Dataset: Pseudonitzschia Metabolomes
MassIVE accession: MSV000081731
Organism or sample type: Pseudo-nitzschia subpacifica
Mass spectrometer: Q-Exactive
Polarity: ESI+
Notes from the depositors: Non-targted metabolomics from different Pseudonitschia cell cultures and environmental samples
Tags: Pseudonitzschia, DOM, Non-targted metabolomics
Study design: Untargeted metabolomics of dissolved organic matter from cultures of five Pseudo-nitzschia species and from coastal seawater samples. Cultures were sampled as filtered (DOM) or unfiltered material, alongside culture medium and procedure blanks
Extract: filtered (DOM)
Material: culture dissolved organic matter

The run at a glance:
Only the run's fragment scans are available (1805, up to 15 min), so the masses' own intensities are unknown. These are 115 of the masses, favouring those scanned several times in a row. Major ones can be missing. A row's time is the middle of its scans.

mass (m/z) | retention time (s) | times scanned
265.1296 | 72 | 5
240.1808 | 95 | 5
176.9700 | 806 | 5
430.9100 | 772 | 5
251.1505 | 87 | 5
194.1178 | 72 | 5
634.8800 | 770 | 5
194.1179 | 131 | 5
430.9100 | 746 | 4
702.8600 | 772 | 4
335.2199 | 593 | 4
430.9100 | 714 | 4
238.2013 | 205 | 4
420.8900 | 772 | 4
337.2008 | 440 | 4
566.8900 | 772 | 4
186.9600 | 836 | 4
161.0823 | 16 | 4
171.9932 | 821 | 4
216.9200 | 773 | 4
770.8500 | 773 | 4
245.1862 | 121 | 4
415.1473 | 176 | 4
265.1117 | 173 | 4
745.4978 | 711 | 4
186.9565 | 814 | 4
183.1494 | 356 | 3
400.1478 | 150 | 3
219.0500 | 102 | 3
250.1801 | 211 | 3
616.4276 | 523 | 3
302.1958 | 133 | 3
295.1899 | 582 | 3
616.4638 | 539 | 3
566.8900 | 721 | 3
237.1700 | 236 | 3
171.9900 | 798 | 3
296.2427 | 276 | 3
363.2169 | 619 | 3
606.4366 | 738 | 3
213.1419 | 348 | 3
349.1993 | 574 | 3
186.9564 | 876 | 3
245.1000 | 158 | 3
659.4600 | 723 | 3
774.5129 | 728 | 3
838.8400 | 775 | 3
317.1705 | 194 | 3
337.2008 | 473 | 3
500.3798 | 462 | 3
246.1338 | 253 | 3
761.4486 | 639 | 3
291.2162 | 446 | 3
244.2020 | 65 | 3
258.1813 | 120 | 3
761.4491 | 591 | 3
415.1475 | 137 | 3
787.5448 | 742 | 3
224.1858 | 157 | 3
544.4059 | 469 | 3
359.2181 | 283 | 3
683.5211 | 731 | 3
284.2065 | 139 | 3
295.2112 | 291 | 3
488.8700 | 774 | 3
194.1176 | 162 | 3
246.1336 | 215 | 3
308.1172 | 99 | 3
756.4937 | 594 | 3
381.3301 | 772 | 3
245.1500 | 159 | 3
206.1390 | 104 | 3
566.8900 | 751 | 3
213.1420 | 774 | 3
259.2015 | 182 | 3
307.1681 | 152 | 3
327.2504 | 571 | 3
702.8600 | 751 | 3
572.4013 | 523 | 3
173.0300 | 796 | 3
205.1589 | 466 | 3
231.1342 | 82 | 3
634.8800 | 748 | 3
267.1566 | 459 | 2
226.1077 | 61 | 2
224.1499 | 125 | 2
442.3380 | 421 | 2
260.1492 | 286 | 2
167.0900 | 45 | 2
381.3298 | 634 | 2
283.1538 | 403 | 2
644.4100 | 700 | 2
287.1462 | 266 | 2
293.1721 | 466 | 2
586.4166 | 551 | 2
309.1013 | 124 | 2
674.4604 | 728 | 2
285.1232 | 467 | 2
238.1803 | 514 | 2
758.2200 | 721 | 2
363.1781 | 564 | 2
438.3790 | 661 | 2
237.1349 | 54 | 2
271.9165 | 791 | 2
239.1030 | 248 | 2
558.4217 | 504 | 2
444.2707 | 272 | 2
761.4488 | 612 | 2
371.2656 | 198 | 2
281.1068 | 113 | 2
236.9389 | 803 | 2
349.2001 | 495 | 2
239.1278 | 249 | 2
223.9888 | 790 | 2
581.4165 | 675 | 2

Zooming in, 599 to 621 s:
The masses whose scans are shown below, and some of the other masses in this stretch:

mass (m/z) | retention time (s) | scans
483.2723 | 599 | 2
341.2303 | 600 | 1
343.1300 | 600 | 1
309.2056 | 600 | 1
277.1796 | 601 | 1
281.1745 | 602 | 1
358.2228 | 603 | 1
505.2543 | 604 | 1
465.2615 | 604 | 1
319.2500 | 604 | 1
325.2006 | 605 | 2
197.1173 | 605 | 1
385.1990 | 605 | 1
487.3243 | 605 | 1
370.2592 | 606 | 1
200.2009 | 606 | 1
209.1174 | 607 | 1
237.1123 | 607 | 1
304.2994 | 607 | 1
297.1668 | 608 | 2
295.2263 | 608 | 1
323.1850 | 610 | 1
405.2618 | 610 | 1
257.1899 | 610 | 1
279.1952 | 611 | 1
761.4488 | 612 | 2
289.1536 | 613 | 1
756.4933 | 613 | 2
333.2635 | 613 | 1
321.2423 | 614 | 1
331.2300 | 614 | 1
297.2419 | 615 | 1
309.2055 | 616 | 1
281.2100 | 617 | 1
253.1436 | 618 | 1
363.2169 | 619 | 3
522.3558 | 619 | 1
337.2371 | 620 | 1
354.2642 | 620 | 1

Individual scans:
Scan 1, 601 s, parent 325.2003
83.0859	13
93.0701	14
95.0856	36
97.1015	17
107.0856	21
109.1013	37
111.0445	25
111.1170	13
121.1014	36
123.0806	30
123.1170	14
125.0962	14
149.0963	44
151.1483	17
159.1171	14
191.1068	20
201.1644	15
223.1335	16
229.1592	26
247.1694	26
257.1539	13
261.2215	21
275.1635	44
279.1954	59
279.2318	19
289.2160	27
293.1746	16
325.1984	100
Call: Losses from the precursor: CH4O to 293.1746, CH2O2 to 279.1954. Tentative formulas, best first: C18H29O5+ 0.66. Assuming C18H29O5+: fragment formulas: 293.1746 C17H25O4+, 279.1954 C17H27O3+, 275.1635 C17H23O3+, 257.1539 C17H21O2+, 247.1694 C16H23O2+, 229.1592 C16H21O+, 223.1335 C13H19O3+, 201.1644 C15H21+, 191.1068 C12H15O2+, 159.1171 C12H15+, 151.1483 C11H19+, 149.0963 C10H13O+, 125.0962 C8H13O+, 123.1170 C9H15+, 123.0806 C8H11O+, 121.1014 C9H13+, 111.1170 C8H15+, 111.0445 C6H7O2+, 109.1013 C8H13+, 107.0856 C8H11+, 97.1015 C7H13+, 95.0856 C7H11+, 93.0701 C7H9+, 83.0859 C6H11+. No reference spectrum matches. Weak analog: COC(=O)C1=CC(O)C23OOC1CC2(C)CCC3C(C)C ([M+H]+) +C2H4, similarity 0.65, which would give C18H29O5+.

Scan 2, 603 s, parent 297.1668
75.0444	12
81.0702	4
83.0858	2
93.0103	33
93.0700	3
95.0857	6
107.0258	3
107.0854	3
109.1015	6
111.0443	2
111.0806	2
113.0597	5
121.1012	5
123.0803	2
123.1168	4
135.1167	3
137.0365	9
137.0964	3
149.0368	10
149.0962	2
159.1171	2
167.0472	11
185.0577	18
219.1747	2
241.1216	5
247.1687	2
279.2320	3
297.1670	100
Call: Fragments with one fitting formula: 159.1171 C12H15+, 135.1167 C10H15+, 123.1168 C9H15+, 121.1012 C9H13+, 113.0597 C6H9O2+, 111.0806 C7H11O+, 109.1015 C8H13+, 107.0854 C8H11+, 95.0857 C7H11+, 93.0700 C7H9+, 83.0858 C6H11+, 81.0702 C6H9+, 75.0444 C3H7O2+. No confident formula. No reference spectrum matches.

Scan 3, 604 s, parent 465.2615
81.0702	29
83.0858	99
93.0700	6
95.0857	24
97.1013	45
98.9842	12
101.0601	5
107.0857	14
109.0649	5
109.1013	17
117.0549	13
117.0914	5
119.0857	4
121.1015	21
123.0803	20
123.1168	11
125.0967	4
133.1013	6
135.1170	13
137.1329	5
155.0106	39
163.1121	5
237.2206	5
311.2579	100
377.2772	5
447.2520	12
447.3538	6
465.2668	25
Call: Best ion formula, uncertain: C22H42O8P+.
Peak assignments: m/z 465.2668 C22H42O8P+ precursor; m/z 447.2520 C22H40O7P+ (H2O lost); m/z 311.2579 C19H35O3+; m/z 163.1121 C11H15O+; m/z 155.0106 C3H8O5P+; m/z 137.1329 C10H17+; m/z 135.1170 C10H15+; m/z 133.1013 C10H13+; m/z 125.0967 C8H13O+; m/z 123.1168 C9H15+; m/z 123.0803 C8H11O+; m/z 121.1015 C9H13+; m/z 119.0857 C9H11+; m/z 117.0914 C6H13O2+; m/z 117.0549 C5H9O3+; m/z 109.1013 C8H13+; m/z 109.0649 C7H9O+; m/z 107.0857 C8H11+; m/z 101.0601 C5H9O2+; m/z 98.9842 H4O4P+; m/z 97.1013 C7H13+; m/z 95.0857 C7H11+; m/z 93.0700 C7H9+; m/z 83.0858 C6H11+; m/z 81.0702 C6H9+

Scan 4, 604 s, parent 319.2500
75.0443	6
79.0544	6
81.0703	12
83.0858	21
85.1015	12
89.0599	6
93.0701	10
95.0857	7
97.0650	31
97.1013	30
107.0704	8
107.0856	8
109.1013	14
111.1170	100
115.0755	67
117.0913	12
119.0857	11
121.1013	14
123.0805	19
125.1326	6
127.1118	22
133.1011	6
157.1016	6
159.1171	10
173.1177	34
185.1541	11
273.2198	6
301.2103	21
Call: Fragments with one fitting formula: 173.1177 C9H17O3+, 127.1118 C8H15O+, 125.1326 C9H17+, 119.0857 C9H11+, 117.0913 C6H13O2+, 115.0755 C6H11O2+, 111.1170 C8H15+, 109.1013 C8H13+, 107.0856 C8H11+, 107.0704 C4H11O3+, 97.1013 C7H13+, 97.0650 C6H9O+, 95.0857 C7H11+, 93.0701 C7H9+, 89.0599 C4H9O2+, 85.1015 C6H13+, 83.0858 C6H11+, 81.0703 C6H9+, 79.0544 C6H7+, 75.0443 C3H7O2+. No confident formula. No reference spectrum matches.

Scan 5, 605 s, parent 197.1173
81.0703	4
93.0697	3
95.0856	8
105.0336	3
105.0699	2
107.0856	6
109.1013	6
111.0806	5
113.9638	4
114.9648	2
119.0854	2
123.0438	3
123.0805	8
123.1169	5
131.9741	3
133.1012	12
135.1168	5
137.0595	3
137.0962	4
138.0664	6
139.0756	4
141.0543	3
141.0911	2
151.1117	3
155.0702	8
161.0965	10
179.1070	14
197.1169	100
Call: Likely Loliolide, CC1(C)CC(O)CC2(C)OC(=O)C=C12 (C11H16O3, [M+H]+).
Structure candidates for C11H16O3 [M+H]+, most likely first: Loliolide, CC1(C)CC(O)CC2(C)OC(=O)C=C12 0.77; not listed 0.23
Peak assignments: m/z 197.1169 C11H17O3+ precursor; m/z 179.1070 C11H15O2+ (H2O lost); m/z 161.0965 C11H13O+ (2 H2O lost); m/z 155.0702 C8H11O3+ (C3H6 lost); m/z 151.1117 C10H15O+ (CH2O2 lost); m/z 141.0911 C8H13O2+ (C3H4O lost); m/z 141.0543 C7H9O3+ (C4H8 lost); m/z 139.0756 C8H11O2+ (C3H6O lost); m/z 137.0962 C9H13O+ (C2H4O2 lost); m/z 137.0595 C8H9O2+ (C3H8O lost); m/z 135.1168 C10H15+ (CH2O3 lost); m/z 133.1012 C10H13+ (CH2O2 + H2O lost); m/z 123.1169 C9H15+ (C2H2O3 lost); m/z 123.0805 C8H11O+ (C3H6O2 lost); m/z 123.0438 C7H7O2+ (C4H10O lost); m/z 119.0854 C9H11+ (C2H6O3 lost); m/z 111.0806 C7H11O+ (C4H6O2 lost); m/z 109.1013 C8H13+ (C3H4O3 lost); m/z 107.0856 C8H11+ (C3H6O3 lost); m/z 105.0699 C8H9+ (C3H8O3 lost); m/z 105.0336 C7H5O+; m/z 95.0856 C7H11+; m/z 93.0697 C7H9+; m/z 81.0703 C6H9+

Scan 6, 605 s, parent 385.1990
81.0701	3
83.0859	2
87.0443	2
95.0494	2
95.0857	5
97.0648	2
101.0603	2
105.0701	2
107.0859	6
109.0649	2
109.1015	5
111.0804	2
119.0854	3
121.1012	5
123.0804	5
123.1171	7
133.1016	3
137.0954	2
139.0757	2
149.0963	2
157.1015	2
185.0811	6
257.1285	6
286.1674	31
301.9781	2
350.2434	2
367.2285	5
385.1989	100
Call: Best ion formula, uncertain: C21H30NaO5+.

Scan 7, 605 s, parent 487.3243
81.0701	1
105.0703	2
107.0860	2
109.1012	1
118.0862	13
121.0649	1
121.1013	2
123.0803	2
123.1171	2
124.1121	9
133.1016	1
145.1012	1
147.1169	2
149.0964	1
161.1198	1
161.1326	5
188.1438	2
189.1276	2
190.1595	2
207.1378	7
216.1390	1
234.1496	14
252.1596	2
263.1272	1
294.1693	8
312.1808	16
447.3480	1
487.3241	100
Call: Fragments with one fitting formula: 161.1326 C12H17+, 149.0964 C10H13O+, 147.1169 C11H15+, 145.1012 C11H13+, 133.1016 C10H13+, 124.1121 C8H14N+, 123.1171 C9H15+, 123.0803 C8H11O+, 121.1013 C9H13+, 121.0649 C8H9O+, 118.0862 C5H12NO2+, 109.1012 C8H13+, 107.0860 C8H11+, 105.0703 C8H9+, 81.0701 C6H9+. No confident formula. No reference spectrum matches.

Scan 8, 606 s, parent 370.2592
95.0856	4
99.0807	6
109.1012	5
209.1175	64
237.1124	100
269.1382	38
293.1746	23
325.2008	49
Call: Best ion formula, uncertain: C20H36NO5+.
Peak assignments: m/z 325.2008 C18H29O5+ (C2H7N lost); m/z 293.1746 C17H25O4+; m/z 269.1382 C14H21O5+; m/z 209.1175 C12H17O3+; m/z 109.1012 C8H13+; m/z 99.0807 C6H11O+; m/z 95.0856 C7H11+

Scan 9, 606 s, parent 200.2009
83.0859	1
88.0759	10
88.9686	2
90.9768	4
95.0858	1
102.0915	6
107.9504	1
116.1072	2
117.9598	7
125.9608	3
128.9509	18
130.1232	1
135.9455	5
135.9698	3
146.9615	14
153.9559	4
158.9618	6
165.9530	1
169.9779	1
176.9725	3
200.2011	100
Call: Best ion formula, uncertain: C12H26NO+.

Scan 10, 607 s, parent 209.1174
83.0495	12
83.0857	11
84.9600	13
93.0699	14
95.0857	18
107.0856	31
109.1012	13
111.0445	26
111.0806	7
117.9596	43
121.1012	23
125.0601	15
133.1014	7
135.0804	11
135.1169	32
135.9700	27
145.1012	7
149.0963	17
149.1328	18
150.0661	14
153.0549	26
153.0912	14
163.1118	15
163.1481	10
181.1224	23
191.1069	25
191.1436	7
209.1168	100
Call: The ion is C12H17O3+.
Peak assignments: m/z 209.1168 C12H17O3+ precursor; m/z 191.1069 C12H15O2+ (H2O lost); m/z 181.1224 C11H17O2+ (CO lost); m/z 163.1118 C11H15O+ (CH2O2 lost); m/z 153.0912 C9H13O2+ (C3H4O lost); m/z 153.0549 C8H9O3+ (C4H8 lost); m/z 149.0963 C10H13O+ (C2H4O2 lost); m/z 145.1012 C11H13+ (CH2O2 + H2O lost); m/z 135.1169 C10H15+ (C2H2O3 lost); m/z 135.0804 C9H11O+ (C3H6O2 lost); m/z 133.1014 C10H13+ (C2H4O3 lost); m/z 125.0601 C7H9O2+ (C5H8O lost); m/z 121.1012 C9H13+ (C3H4O3 lost); m/z 111.0806 C7H11O+ (C5H6O2 lost); m/z 111.0445 C6H7O2+ (C6H10O lost); m/z 109.1012 C8H13+; m/z 107.0856 C8H11+; m/z 95.0857 C7H11+; m/z 93.0699 C7H9+; m/z 83.0857 C6H11+; m/z 83.0495 C5H7O+

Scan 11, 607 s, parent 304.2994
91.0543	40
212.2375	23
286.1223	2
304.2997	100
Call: C21H38N+; most likely C21H38N as [M]+. No structure assigned. Likely class: Benzene and substituted derivatives.
Peak assignments: m/z 304.2997 C21H38N+ precursor; m/z 212.2375 C14H30N+ (C7H8 lost); m/z 91.0543 C7H7+

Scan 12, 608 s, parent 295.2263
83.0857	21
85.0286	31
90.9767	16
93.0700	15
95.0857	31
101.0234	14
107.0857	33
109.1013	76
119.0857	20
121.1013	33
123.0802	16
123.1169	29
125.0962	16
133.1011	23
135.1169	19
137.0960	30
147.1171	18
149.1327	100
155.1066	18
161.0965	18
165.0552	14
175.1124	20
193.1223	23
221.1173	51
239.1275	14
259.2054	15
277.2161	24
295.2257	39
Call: The ion is C18H31O3+. A better scan would help confirm this.
Peak assignments: m/z 295.2257 C18H31O3+ precursor; m/z 277.2161 C18H29O2+ (H2O lost); m/z 259.2054 C18H27O+ (2 H2O lost); m/z 193.1223 C12H17O2+; m/z 161.0965 C11H13O+; m/z 155.1066 C9H15O2+; m/z 149.1327 C11H17+; m/z 147.1171 C11H15+; m/z 137.0960 C9H13O+; m/z 135.1169 C10H15+; m/z 133.1011 C10H13+; m/z 125.0962 C8H13O+; m/z 123.1169 C9H15+; m/z 123.0802 C8H11O+; m/z 121.1013 C9H13+; m/z 119.0857 C9H11+; m/z 109.1013 C8H13+; m/z 107.0857 C8H11+; m/z 101.0234 C4H5O3+; m/z 95.0857 C7H11+; m/z 93.0700 C7H9+; m/z 85.0286 C4H5O2+; m/z 83.0857 C6H11+

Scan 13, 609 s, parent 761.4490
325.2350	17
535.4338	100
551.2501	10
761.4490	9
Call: Probably SQDG 28:0, C37H70O12S, as [M+Na]+.
Peak assignments: m/z 761.4490 C37H70NaO12S+ precursor; m/z 551.2501 C23H44NaO11S+; m/z 535.4338 C31H60NaO5+; m/z 325.2350 C17H34NaO4+

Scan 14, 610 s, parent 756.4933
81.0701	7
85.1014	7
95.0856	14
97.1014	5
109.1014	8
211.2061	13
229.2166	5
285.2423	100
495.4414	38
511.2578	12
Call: Appears at about the same time as scan 13, and the two masses fit one molecule, C37H70O12S, as [M+Na]+ there and [M+NH4]+ here. [M+NH4]+ of SQDG 14:0_14:0, C37H70O12S (rule-based lipid annotation). Branching and the place of the chain on the backbone are not determined.
Peak assignments: m/z 511.2578 C23H43O10S+; m/z 495.4414 C31H59O4+; m/z 285.2423 C17H33O3+; m/z 229.2166 C14H29O2+; m/z 211.2061 C14H27O+; m/z 109.1014 C8H13+; m/z 97.1014 C7H13+; m/z 95.0856 C7H11+; m/z 85.1014 C6H13+; m/z 81.0701 C6H9+

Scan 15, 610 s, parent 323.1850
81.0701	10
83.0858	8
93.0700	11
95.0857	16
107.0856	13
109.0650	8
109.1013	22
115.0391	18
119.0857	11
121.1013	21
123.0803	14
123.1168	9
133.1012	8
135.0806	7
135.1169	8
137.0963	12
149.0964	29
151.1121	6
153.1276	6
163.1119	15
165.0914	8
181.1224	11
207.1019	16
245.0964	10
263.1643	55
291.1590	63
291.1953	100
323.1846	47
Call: The ion is C18H27O5+.
Peak assignments: m/z 323.1846 C18H27O5+ precursor; m/z 291.1590 C17H23O4+ (CH4O lost); m/z 263.1643 C16H23O3+ (C2H4O2 lost); m/z 207.1019 C12H15O3+; m/z 181.1224 C11H17O2+; m/z 165.0914 C10H13O2+; m/z 163.1119 C11H15O+; m/z 153.1276 C10H17O+; m/z 151.1121 C10H15O+; m/z 149.0964 C10H13O+; m/z 137.0963 C9H13O+; m/z 135.1169 C10H15+; m/z 135.0806 C9H11O+; m/z 133.1012 C10H13+; m/z 123.1168 C9H15+; m/z 123.0803 C8H11O+; m/z 121.1013 C9H13+; m/z 119.0857 C9H11+; m/z 115.0391 C5H7O3+; m/z 109.1013 C8H13+; m/z 109.0650 C7H9O+; m/z 107.0856 C8H11+; m/z 95.0857 C7H11+; m/z 93.0700 C7H9+; m/z 83.0858 C6H11+; m/z 81.0701 C6H9+

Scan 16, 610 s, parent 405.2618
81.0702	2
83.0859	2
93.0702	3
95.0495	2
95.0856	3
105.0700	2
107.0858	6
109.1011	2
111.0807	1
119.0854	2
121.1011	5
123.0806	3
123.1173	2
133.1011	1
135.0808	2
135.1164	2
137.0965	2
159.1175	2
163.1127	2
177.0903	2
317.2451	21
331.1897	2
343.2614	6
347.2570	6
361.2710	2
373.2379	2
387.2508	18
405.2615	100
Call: C22H38NaO5+; most likely C22H38O5 as [M+Na]+. No structure assigned. A better scan would help confirm this.
Structure candidates for C22H38O5 [M+Na]+, most likely first: 16,16-dimethyl Prostaglandin E1, CCCCC(C)(C)C(O)C=CC1C(O)CC(=O)C1CCCCCCC(=O)O 0.04; misoprostol, CCCCC(C)(O)CC=CC1C(O)CC(=O)C1CCCCCCC(=O)OC 0.03; CCCCC(C)CC(O)C=CC1C(O)CC2CC(CCOCC(=O)O)CC21 0.03; not listed 0.90
Peak assignments: m/z 405.2615 C22H38NaO5+ precursor; m/z 387.2508 C22H36NaO4+ (H2O lost); m/z 361.2710 C21H38NaO3+ (CO2 lost); m/z 347.2570 C20H36NaO3+ (C2H2O2 lost); m/z 343.2614 C21H36NaO2+ (CH2O3 lost); m/z 317.2451 C19H34NaO2+ (C3H4O3 lost); m/z 177.0903 C11H13O2+; m/z 163.1127 C11H15O+; m/z 159.1175 C12H15+; m/z 137.0965 C9H13O+; m/z 135.1164 C10H15+; m/z 135.0808 C9H11O+; m/z 133.1011 C10H13+; m/z 123.1173 C9H15+; m/z 123.0806 C8H11O+; m/z 121.1011 C9H13+; m/z 119.0854 C9H11+; m/z 111.0807 C7H11O+; m/z 109.1011 C8H13+; m/z 107.0858 C8H11+; m/z 105.0700 C8H9+; m/z 95.0856 C7H11+; m/z 95.0495 C6H7O+; m/z 93.0702 C7H9+; m/z 83.0859 C6H11+; m/z 81.0702 C6H9+

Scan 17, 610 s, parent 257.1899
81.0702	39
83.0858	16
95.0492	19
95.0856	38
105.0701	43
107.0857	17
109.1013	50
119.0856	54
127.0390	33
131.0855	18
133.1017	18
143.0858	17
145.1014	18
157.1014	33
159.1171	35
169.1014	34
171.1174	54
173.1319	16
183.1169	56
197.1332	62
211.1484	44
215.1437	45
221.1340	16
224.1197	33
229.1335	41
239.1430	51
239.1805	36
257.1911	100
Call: The ion is C18H25O+.
Peak assignments: m/z 257.1911 C18H25O+ precursor; m/z 239.1805 C18H23+ (H2O lost); m/z 215.1437 C15H19O+ (C3H6 lost); m/z 211.1484 C16H19+ (C2H6O lost); m/z 197.1332 C15H17+ (C3H8O lost); m/z 183.1169 C14H15+ (C4H10O lost); m/z 173.1319 C13H17+ (C5H8O lost); m/z 171.1174 C13H15+ (C5H10O lost); m/z 169.1014 C13H13+ (C5H12O lost); m/z 159.1171 C12H15+ (C6H10O lost); m/z 157.1014 C12H13+; m/z 145.1014 C11H13+; m/z 143.0858 C11H11+; m/z 133.1017 C10H13+; m/z 131.0855 C10H11+; m/z 119.0856 C9H11+; m/z 109.1013 C8H13+; m/z 107.0857 C8H11+; m/z 105.0701 C8H9+; m/z 95.0856 C7H11+; m/z 95.0492 C6H7O+; m/z 83.0858 C6H11+; m/z 81.0702 C6H9+

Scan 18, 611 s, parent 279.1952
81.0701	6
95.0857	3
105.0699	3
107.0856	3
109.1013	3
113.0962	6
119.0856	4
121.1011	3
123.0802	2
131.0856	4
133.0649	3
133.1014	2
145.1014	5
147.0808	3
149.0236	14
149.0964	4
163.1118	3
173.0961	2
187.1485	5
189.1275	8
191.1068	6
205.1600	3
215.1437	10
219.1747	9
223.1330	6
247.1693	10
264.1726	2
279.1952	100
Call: The ion is C17H27O3+.
Peak assignments: m/z 279.1952 C17H27O3+ precursor; m/z 264.1726 C16H24O3+•; m/z 247.1693 C16H23O2+ (CH4O lost); m/z 223.1330 C13H19O3+ (C4H8 lost); m/z 219.1747 C15H23O+ (C2H4O2 lost); m/z 215.1437 C15H19O+; m/z 191.1068 C12H15O2+ (C5H12O lost); m/z 189.1275 C13H17O+ (C4H10O2 lost); m/z 187.1485 C14H19+ (C3H8O3 lost); m/z 163.1118 C11H15O+; m/z 149.0964 C10H13O+; m/z 147.0808 C10H11O+; m/z 145.1014 C11H13+; m/z 133.1014 C10H13+; m/z 133.0649 C9H9O+; m/z 131.0856 C10H11+; m/z 123.0802 C8H11O+; m/z 121.1011 C9H13+; m/z 119.0856 C9H11+; m/z 113.0962 C7H13O+; m/z 109.1013 C8H13+; m/z 107.0856 C8H11+; m/z 105.0699 C8H9+; m/z 95.0857 C7H11+; m/z 81.0701 C6H9+

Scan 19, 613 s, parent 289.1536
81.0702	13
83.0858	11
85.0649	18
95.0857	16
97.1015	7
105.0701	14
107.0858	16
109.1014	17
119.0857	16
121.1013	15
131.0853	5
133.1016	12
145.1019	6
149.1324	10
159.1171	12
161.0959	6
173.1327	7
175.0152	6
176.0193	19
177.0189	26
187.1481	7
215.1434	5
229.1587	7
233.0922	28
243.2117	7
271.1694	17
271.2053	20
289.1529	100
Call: Best ion formula, uncertain: C12H27NaO4P+. Another ion of the same compound would help confirm this.
Peak assignments: m/z 289.1529 C12H27NaO4P+ precursor; m/z 233.0922 C8H19NaO4P+ (C4H8 lost); m/z 149.1324 C11H17+; m/z 145.1019 C11H13+; m/z 133.1016 C10H13+; m/z 131.0853 C10H11+; m/z 121.1013 C9H13+; m/z 119.0857 C9H11+; m/z 109.1014 C8H13+; m/z 107.0858 C8H11+; m/z 105.0701 C8H9+; m/z 97.1015 C7H13+; m/z 95.0857 C7H11+; m/z 85.0649 C5H9O+; m/z 83.0858 C6H11+; m/z 81.0702 C6H9+

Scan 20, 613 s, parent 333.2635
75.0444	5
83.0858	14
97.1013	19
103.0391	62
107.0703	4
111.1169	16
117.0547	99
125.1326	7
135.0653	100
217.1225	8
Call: Best ion formula, uncertain: C18H37O5+.
Peak assignments: m/z 135.0653 C5H11O4+; m/z 125.1326 C9H17+; m/z 117.0547 C5H9O3+; m/z 111.1169 C8H15+; m/z 107.0703 C4H11O3+; m/z 103.0391 C4H7O3+; m/z 97.1013 C7H13+; m/z 83.0858 C6H11+; m/z 75.0444 C3H7O2+

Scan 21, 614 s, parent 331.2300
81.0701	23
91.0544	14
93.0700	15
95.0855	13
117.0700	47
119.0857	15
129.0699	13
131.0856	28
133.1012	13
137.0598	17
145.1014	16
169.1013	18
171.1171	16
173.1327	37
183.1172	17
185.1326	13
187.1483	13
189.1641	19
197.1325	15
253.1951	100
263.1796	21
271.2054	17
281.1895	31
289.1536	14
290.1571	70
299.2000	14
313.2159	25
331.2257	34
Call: Best ion formula, uncertain: C21H31O3+.
Peak assignments: m/z 331.2257 C21H31O3+ precursor; m/z 313.2159 C21H29O2+ (H2O lost); m/z 299.2000 C20H27O2+ (CH4O lost); m/z 281.1895 C20H25O+; m/z 271.2054 C19H27O+ (C2H4O2 lost); m/z 263.1796 C20H23+; m/z 253.1951 C19H25+ (C2H6O3 lost); m/z 197.1325 C15H17+; m/z 189.1641 C14H21+; m/z 187.1483 C14H19+; m/z 185.1326 C14H17+; m/z 183.1172 C14H15+; m/z 173.1327 C13H17+; m/z 171.1171 C13H15+; m/z 169.1013 C13H13+; m/z 145.1014 C11H13+; m/z 137.0598 C8H9O2+; m/z 133.1012 C10H13+; m/z 131.0856 C10H11+; m/z 129.0699 C10H9+; m/z 119.0857 C9H11+; m/z 117.0700 C9H9+; m/z 95.0855 C7H11+; m/z 93.0700 C7H9+; m/z 91.0544 C7H7+; m/z 81.0701 C6H9+

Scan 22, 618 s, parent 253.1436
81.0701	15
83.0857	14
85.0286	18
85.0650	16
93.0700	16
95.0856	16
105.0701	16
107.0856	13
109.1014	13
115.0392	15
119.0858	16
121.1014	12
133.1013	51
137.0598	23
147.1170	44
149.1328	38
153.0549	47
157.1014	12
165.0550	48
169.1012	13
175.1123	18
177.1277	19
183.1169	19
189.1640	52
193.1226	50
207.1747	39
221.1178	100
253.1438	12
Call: C14H21O4+; most likely C14H20O4 as [M+H]+. No structure assigned.
Peak assignments: m/z 253.1438 C14H21O4+ precursor; m/z 221.1178 C13H17O3+ (CH4O lost); m/z 193.1226 C12H17O2+ (C2H4O2 lost); m/z 177.1277 C12H17O+ (C2H4O3 lost); m/z 175.1123 C12H15O+ (C2H6O3 lost); m/z 169.1012 C13H13+; m/z 165.0550 C9H9O3+ (C5H12O lost); m/z 157.1014 C12H13+; m/z 153.0549 C8H9O3+; m/z 149.1328 C11H17+; m/z 147.1170 C11H15+; m/z 137.0598 C8H9O2+; m/z 133.1013 C10H13+; m/z 121.1014 C9H13+; m/z 119.0858 C9H11+; m/z 115.0392 C5H7O3+; m/z 109.1014 C8H13+; m/z 107.0856 C8H11+; m/z 105.0701 C8H9+; m/z 95.0856 C7H11+; m/z 93.0700 C7H9+; m/z 85.0650 C5H9O+; m/z 85.0286 C4H5O2+; m/z 83.0857 C6H11+; m/z 81.0701 C6H9+

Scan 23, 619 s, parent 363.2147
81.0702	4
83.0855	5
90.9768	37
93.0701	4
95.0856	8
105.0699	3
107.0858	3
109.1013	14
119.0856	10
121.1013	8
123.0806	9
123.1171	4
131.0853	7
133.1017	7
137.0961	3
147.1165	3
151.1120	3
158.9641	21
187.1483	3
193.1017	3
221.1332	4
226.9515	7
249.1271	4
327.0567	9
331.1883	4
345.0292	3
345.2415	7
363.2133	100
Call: Best ion formula, uncertain: C19H32NaO5+. Another ion of the same compound would help confirm this.
Peak assignments: m/z 363.2133 C19H32NaO5+ precursor; m/z 331.1883 C18H28NaO4+ (CH4O lost); m/z 221.1332 C17H17+; m/z 193.1017 C15H13+; m/z 187.1483 C14H19+; m/z 151.1120 C10H15O+; m/z 147.1165 C11H15+; m/z 137.0961 C9H13O+; m/z 133.1017 C10H13+; m/z 131.0853 C10H11+; m/z 123.1171 C9H15+; m/z 123.0806 C8H11O+; m/z 121.1013 C9H13+; m/z 119.0856 C9H11+; m/z 109.1013 C8H13+; m/z 107.0858 C8H11+; m/z 105.0699 C8H9+; m/z 95.0856 C7H11+; m/z 93.0701 C7H9+; m/z 83.0855 C6H11+; m/z 81.0702 C6H9+

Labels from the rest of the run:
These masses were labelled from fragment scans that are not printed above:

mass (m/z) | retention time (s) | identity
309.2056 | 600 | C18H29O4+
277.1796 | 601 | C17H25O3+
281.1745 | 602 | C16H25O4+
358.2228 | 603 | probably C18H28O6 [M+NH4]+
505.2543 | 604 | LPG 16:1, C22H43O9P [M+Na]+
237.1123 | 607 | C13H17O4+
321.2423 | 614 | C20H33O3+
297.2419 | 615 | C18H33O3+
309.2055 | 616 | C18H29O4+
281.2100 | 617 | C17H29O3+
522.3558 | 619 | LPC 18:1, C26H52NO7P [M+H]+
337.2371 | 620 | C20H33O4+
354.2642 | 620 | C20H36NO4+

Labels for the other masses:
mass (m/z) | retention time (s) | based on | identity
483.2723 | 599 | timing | probably [M+H]+ of the molecule that gives 505.2543 (LPG 16:1)
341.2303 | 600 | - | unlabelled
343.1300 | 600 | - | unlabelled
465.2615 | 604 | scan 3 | tentatively C22H42O8P+
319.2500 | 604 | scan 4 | unlabelled
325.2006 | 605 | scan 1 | unlabelled
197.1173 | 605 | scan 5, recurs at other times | likely Loliolide, C11H16O3 [M+H]+ (perhaps background, or a peak's tail)
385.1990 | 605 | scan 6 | tentatively C21H30NaO5+
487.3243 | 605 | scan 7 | unlabelled
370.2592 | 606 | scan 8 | tentatively C20H36NO5+
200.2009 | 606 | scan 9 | tentatively C12H26NO+
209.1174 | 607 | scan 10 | C12H17O3+
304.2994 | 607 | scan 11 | probably C21H38N [M]+
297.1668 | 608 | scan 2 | unlabelled
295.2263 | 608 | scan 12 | probably C18H31O3+
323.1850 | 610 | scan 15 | C18H27O5+
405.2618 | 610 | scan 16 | probably C22H38O5 [M+Na]+
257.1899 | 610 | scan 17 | C18H25O+
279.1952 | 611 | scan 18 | C17H27O3+
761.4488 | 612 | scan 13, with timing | probably [M+Na]+ of the molecule that gives 756.4933 (SQDG 14:0_14:0)
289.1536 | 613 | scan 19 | tentatively C12H27NaO4P+
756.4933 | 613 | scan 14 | SQDG 14:0_14:0, C37H70O12S [M+NH4]+
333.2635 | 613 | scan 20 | tentatively C18H37O5+
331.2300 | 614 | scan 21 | tentatively C21H31O3+
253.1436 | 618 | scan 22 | probably C14H20O4 [M+H]+
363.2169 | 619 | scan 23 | tentatively C19H32NaO5+

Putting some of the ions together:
- At 604 s, 2 masses probably come from one molecule, LPG 16:1 (C22H43O9P): 505.2543 [M+Na]+ and 483.2723 [M+H]+.
- At 613 s, 2 masses probably come from one molecule, SQDG 14:0_14:0 (C37H70O12S): 756.4933 [M+NH4]+ and 761.4488 [M+Na]+.